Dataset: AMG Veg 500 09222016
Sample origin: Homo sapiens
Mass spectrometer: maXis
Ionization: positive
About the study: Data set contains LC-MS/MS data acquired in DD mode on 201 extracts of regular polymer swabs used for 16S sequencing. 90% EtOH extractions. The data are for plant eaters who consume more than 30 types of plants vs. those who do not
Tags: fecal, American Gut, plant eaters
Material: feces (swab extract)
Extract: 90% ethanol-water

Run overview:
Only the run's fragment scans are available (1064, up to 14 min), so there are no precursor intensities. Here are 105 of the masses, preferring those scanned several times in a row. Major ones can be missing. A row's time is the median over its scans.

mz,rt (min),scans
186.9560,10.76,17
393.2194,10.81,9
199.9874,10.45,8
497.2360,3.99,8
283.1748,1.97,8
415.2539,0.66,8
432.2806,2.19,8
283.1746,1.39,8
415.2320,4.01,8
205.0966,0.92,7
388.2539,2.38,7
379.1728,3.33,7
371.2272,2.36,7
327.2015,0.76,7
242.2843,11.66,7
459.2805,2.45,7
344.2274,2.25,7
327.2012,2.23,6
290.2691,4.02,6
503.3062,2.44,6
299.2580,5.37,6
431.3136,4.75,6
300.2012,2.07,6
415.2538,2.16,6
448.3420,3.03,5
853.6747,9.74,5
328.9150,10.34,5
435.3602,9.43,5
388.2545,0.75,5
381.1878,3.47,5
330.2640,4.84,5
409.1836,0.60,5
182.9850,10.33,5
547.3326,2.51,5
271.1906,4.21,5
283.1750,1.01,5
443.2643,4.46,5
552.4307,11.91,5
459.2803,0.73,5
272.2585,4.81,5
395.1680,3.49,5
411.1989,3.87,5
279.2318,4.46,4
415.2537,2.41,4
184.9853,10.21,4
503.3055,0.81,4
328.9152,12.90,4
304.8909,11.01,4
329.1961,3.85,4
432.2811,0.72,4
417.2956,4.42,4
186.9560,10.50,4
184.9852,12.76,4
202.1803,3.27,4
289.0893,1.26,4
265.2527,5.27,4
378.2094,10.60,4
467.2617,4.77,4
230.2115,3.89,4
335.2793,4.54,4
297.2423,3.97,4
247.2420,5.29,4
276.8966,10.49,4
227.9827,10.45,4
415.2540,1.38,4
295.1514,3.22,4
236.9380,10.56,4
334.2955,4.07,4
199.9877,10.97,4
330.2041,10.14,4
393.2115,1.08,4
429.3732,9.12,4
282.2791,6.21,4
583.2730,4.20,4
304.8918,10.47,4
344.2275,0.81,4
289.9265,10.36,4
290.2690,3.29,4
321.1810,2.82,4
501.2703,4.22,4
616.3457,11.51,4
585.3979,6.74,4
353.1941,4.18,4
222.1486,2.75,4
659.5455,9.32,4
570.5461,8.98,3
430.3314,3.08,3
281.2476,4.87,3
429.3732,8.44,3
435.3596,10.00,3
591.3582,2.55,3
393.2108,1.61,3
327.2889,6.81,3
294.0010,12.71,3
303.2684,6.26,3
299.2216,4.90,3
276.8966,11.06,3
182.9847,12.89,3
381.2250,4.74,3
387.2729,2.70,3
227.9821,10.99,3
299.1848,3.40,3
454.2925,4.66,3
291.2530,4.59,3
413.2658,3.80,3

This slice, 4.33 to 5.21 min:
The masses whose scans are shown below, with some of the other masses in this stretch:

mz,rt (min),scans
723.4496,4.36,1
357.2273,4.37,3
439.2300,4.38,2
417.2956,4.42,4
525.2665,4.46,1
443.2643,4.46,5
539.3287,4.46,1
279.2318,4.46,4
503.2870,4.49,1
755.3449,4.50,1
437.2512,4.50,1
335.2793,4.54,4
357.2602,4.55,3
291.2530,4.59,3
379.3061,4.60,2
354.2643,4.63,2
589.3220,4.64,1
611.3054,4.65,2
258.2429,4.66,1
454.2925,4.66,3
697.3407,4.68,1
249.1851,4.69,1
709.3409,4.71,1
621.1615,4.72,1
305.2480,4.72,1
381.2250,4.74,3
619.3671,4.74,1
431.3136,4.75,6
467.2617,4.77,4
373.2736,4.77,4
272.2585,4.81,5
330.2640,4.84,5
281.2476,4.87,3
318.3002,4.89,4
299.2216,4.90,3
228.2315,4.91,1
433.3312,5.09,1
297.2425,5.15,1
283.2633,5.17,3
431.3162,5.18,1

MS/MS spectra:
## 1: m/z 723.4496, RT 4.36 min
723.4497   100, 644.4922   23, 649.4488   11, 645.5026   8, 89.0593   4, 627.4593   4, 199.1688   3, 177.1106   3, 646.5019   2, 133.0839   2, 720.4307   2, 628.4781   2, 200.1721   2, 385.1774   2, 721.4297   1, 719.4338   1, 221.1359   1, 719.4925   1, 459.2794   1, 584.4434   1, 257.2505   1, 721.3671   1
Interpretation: The ion is C34H68NaO14+. This ion alone may not settle the call.

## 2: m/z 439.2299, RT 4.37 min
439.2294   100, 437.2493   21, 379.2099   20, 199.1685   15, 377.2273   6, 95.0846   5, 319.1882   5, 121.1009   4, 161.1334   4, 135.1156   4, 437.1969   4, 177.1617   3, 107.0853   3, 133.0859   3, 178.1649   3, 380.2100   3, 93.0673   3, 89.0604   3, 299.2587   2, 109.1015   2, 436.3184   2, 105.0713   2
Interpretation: Likely formula C21H36O8 ([M+Na]+, ion C21H36NaO8+). Estimated probability 0.88.
Structure candidates for C21H36O8 [M+Na]+, most likely first: [(2S,3S,4R)-2,3,4-triacetyloxytridecyl] acetate, CCCCCCCCCC(OC(C)=O)C(OC(C)=O)C(COC(C)=O)OC(C)=O 16%; [7-acetyloxy-4,4-bis(3-acetyloxypropyl)heptyl] acetate, CC(=O)OCCCC(CCCOC(C)=O)(CCCOC(C)=O)CCCOC(C)=O 9%; other 75%
Assigned peaks: 439.2294 = precursor; 379.2099 = C21H31O6+; 377.2273 = C20H34NaO5+; 319.1882 = C19H27O4+; 199.1685 = C12H23O2+; 135.1156 = C10H15+; 133.0859 = C6H13O3+; 121.1009 = C9H13+; 109.1015 = C8H13+; 107.0853 = C8H11+; 95.0846 = C7H11+

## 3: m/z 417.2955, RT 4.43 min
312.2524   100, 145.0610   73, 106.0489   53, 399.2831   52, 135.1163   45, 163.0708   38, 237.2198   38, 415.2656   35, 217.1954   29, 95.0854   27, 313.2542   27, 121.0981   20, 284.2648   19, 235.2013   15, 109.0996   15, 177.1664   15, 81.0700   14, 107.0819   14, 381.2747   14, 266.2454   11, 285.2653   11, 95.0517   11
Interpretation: Likely formula C21H40N2O6 ([M+H]+, ion C21H41N2O6+). Estimated probability 0.74. Likely class: Carboxylic acids and derivatives.
Structure candidates for C21H40N2O6 [M+H]+, most likely first: CCCCCCCCCCCCCC(O)CC(=O)NCC(=O)NC(CO)C(=O)O (in silico) 11%; CCCCCCCCCCCCCCC(O)C(=O)NCC(=O)NC(CO)C(=O)O (in silico) 3%; other 86%
Assigned peaks: 399.2831 = C21H39N2O5+; 381.2747 = C21H37N2O4+; 312.2524 = C18H34NO3+; 266.2454 = C17H32NO+; 237.2198 = C16H29O+; 235.2013 = C11H27N2O3+; 163.0708 = C5H11N2O4+; 145.0610 = C5H9N2O3+; 135.1163 = C10H15+; 107.0819 = C3H11N2O2+; 106.0489 = C3H8NO3+; 95.0854 = C7H11+; 81.0700 = C6H9+

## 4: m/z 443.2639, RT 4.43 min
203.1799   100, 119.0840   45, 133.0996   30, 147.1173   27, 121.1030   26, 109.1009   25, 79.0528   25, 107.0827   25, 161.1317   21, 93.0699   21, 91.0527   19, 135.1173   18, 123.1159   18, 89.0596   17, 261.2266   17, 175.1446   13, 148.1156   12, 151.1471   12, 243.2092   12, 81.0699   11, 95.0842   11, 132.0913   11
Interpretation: Best ion formula, uncertain: C23H39O8+. A better scan would help confirm this.

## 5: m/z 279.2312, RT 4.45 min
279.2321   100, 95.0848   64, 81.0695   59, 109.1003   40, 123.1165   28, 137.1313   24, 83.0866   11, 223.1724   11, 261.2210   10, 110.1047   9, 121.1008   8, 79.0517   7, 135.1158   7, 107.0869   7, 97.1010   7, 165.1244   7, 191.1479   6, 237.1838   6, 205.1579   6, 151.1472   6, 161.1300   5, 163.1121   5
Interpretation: Likely the lipid FA 18:3 (C18H30O2, [M+H]+). Estimated probability 0.82.
Assigned peaks: 279.2321 = precursor; 261.2210 = C18H29O+; 237.1838 = C15H25O2+; 205.1579 = C14H21O+; 151.1472 = C11H19+; 137.1313 = C10H17+; 135.1158 = C10H15+; 123.1165 = C9H15+; 121.1008 = C9H13+; 109.1003 = C8H13+; 97.1010 = C7H13+; 95.0848 = C7H11+; 81.0695 = C6H9+

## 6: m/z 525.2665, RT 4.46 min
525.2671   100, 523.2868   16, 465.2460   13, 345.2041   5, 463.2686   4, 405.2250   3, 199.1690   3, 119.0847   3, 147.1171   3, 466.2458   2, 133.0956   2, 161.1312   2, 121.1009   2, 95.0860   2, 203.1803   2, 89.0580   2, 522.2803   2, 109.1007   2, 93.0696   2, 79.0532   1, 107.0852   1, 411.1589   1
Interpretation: By mass alone: 161.1312 C12H17+, 121.1009 C9H13+, 119.0847 C9H11+, 109.1007 C8H13+, 107.0852 C8H11+, 93.0696 C7H9+, 79.0532 C6H7+.

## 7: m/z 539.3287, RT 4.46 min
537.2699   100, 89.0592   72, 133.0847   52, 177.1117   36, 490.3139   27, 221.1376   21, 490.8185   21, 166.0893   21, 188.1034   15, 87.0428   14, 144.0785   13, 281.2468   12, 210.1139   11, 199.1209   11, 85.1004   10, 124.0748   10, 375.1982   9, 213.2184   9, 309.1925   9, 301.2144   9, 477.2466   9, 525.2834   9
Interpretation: By mass alone: 89.0592 C4H9O2+, 87.0428 C4H7O2+, 85.1004 C6H13+. Commonly read as 89.0592 (polyethylene glycol unit), though other structures fit.

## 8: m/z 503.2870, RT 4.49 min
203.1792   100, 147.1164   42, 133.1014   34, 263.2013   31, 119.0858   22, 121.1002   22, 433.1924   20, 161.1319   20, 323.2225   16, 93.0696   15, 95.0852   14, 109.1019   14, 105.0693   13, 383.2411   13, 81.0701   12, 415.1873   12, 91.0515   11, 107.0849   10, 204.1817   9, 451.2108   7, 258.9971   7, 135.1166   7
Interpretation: Neutral losses: C6H12O6 to 323.2225. By mass alone: 161.1319 C12H17+, 147.1164 C11H15+, 135.1166 C10H15+, 121.1002 C9H13+, 107.0849 C8H11+, 105.0693 C8H9+, 95.0852 C7H11+, 93.0696 C7H9+, 81.0701 C6H9+.

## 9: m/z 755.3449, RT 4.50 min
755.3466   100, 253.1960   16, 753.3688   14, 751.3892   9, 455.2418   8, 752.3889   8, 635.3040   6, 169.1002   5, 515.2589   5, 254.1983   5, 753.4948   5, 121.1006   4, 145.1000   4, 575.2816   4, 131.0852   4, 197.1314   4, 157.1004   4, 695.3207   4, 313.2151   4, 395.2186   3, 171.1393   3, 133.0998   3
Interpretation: Best ion formula, uncertain: C35H56NaO16+. This spectrum alone may not be enough to confirm it.

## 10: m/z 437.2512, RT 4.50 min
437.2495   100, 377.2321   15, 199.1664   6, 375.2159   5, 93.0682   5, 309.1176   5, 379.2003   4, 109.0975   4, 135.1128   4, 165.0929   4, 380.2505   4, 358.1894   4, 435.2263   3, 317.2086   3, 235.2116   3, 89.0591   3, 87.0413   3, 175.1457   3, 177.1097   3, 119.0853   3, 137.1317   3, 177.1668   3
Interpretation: By mass alone: 137.1317 C10H17+, 119.0853 C9H11+, 89.0591 C4H9O2+. Commonly read as 89.0591 (polyethylene glycol unit), though other structures fit.

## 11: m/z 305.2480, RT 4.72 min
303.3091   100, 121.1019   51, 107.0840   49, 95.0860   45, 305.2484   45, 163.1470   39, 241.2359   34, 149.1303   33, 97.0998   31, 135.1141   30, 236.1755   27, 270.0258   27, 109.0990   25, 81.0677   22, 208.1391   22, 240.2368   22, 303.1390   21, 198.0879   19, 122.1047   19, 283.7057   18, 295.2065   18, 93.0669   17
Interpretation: The ion is C20H33O2+. Some main peaks are unassigned, so the spectrum may be mixed.

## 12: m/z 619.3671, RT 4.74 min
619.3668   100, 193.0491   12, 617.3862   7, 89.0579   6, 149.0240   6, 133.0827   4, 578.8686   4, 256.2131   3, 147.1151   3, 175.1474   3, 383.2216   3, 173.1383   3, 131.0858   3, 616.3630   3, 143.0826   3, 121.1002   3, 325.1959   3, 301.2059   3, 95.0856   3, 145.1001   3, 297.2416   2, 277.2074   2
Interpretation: By mass alone: 173.1383 C7H17N4O+, 145.1001 C11H13+, 121.1002 C9H13+, 95.0856 C7H11+.

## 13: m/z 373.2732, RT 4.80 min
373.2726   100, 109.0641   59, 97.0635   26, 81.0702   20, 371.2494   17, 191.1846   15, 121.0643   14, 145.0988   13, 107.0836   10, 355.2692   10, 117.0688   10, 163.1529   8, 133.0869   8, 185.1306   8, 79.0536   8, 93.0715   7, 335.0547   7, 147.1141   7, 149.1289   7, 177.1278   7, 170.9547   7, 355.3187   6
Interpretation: The ion is C24H37O3+.

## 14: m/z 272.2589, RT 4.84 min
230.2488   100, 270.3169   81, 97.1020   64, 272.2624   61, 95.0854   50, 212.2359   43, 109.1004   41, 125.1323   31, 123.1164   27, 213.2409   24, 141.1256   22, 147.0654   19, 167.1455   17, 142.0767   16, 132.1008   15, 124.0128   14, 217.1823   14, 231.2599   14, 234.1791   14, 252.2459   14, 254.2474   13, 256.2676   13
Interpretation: Neutral losses: H2O to 254.2474, C2H4O2 to 212.2359. By mass alone: 125.1323 C9H17+.

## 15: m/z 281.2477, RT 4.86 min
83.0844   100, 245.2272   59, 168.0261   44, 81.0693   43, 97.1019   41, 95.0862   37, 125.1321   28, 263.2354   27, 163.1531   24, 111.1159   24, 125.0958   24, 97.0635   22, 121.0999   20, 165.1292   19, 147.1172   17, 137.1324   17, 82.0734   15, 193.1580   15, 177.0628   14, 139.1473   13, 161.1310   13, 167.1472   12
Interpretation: The ion is C18H33O2+.

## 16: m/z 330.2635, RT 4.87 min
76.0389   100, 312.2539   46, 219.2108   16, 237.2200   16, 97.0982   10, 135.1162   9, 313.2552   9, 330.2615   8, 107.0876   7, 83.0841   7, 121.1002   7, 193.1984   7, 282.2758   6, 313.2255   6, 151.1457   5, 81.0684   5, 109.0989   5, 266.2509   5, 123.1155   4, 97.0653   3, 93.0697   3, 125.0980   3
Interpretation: The ion is C18H36NO4+. A better scan would help confirm this. Estimated probability 0.97.
Structure candidates for C18H35NO4 [M+H]+, most likely first: 3-hydroxyhexadecanoyl glycine, CCCCCCCCCCCCCC(O)CC(=O)NCC(=O)O 40%; other 60%
Assigned peaks: 330.2615 = precursor; 237.2200 = C16H29O+; 219.2108 = C16H27+; 135.1162 = C10H15+; 121.1002 = C9H13+; 76.0389 = C2H6NO2+

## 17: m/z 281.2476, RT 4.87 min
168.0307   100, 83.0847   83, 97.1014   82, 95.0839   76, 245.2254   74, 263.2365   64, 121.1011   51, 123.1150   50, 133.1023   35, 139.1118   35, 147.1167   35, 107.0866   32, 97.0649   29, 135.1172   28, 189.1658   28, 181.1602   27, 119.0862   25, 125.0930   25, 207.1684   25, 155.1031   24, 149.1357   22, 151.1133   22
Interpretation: The ion is C18H33O2+.

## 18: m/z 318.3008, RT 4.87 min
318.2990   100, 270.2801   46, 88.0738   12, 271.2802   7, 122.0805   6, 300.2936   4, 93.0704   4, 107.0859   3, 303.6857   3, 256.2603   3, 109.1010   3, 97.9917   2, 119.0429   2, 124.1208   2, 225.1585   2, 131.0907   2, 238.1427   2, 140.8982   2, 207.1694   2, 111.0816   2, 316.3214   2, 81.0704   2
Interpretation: Best ion formula, uncertain: C18H40NO3+.

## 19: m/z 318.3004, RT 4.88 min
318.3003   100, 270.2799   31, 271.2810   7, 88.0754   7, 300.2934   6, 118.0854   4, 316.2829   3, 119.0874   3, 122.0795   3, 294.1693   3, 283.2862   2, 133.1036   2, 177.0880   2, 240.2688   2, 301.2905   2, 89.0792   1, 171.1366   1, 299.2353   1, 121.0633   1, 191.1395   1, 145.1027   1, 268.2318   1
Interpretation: Best ion formula, uncertain: C18H40NO3+.

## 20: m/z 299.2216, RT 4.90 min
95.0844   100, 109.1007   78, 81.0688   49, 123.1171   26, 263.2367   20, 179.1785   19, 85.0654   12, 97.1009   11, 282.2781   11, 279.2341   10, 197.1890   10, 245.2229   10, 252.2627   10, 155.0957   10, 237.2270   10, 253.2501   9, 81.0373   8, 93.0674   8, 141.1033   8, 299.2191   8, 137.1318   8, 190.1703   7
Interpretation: Likely formula C17H30O4 ([M+H]+, ion C17H31O4+). A better scan would help confirm this. Estimated probability 0.79.
Assigned peaks: 299.2191 = precursor; 197.1890 = C13H25O+; 179.1785 = C13H23+; 137.1318 = C10H17+; 123.1171 = C9H15+; 109.1007 = C8H13+; 97.1009 = C7H13+; 95.0844 = C7H11+; 81.0688 = C6H9+

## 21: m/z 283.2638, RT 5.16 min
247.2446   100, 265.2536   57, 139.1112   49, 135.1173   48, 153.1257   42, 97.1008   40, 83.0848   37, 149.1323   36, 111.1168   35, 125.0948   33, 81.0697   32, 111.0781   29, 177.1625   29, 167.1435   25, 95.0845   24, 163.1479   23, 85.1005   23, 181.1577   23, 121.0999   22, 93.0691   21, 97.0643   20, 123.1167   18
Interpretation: The ion is C18H35O2+. Estimated probability 1.00.
Assigned peaks: 181.1577 = C12H21O+; 153.1257 = C10H17O+; 149.1323 = C11H17+; 139.1112 = C9H15O+; 125.0948 = C8H13O+; 123.1167 = C9H15+; 121.0999 = C9H13+; 111.1168 = C8H15+; 97.1008 = C7H13+; 97.0643 = C6H9O+; 95.0845 = C7H11+; 93.0691 = C7H9+; 85.1005 = C6H13+; 83.0848 = C6H11+; 81.0697 = C6H9+

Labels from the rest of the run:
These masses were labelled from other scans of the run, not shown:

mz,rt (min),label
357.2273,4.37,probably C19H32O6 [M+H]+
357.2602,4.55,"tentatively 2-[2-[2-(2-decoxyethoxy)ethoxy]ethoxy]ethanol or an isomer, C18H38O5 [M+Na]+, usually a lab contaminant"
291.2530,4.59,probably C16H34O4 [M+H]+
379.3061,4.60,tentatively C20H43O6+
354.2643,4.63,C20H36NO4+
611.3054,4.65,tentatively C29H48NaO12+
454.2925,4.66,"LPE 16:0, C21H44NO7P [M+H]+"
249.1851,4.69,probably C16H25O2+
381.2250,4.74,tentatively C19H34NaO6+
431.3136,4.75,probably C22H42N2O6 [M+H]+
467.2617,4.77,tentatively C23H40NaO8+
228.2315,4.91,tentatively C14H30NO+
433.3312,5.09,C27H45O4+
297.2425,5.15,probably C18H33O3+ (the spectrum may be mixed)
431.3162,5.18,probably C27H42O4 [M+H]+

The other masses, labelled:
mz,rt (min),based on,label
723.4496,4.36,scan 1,probably C34H68NaO14+
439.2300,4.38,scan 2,probably C21H36O8 [M+Na]+
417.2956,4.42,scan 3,probably C21H40N2O6 [M+H]+
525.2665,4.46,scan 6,unknown
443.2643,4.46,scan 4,tentatively C23H39O8+
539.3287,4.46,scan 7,unknown
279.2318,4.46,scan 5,"likely FA 18:3, C18H30O2 [M+H]+"
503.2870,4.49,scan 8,unknown
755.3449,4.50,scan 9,tentatively C35H56NaO16+
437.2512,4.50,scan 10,unknown
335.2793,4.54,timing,"probably [M+H]+ of the molecule that gives 357.2602 (C18H38O5), usually a lab contaminant"
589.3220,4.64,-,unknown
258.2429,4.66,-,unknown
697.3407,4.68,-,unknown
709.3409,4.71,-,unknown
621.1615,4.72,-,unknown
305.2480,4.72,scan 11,probably C20H33O2+ (the spectrum may be mixed)
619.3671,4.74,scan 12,unknown
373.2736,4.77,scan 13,probably C24H37O3+
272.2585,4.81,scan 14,unknown
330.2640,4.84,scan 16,probably C18H36NO4+
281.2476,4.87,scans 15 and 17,probably C18H33O2+
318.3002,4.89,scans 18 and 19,tentatively C18H40NO3+
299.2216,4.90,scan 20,probably C17H30O4 [M+H]+
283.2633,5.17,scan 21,C18H35O2+

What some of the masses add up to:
- At 4.55 min, 2 masses probably come from one molecule, tentatively 2-[2-[2-(2-decoxyethoxy)ethoxy]ethoxy]ethanol or an isomer (C18H38O5), usually a lab contaminant: 357.2602 [M+Na]+ and 335.2793 [M+H]+.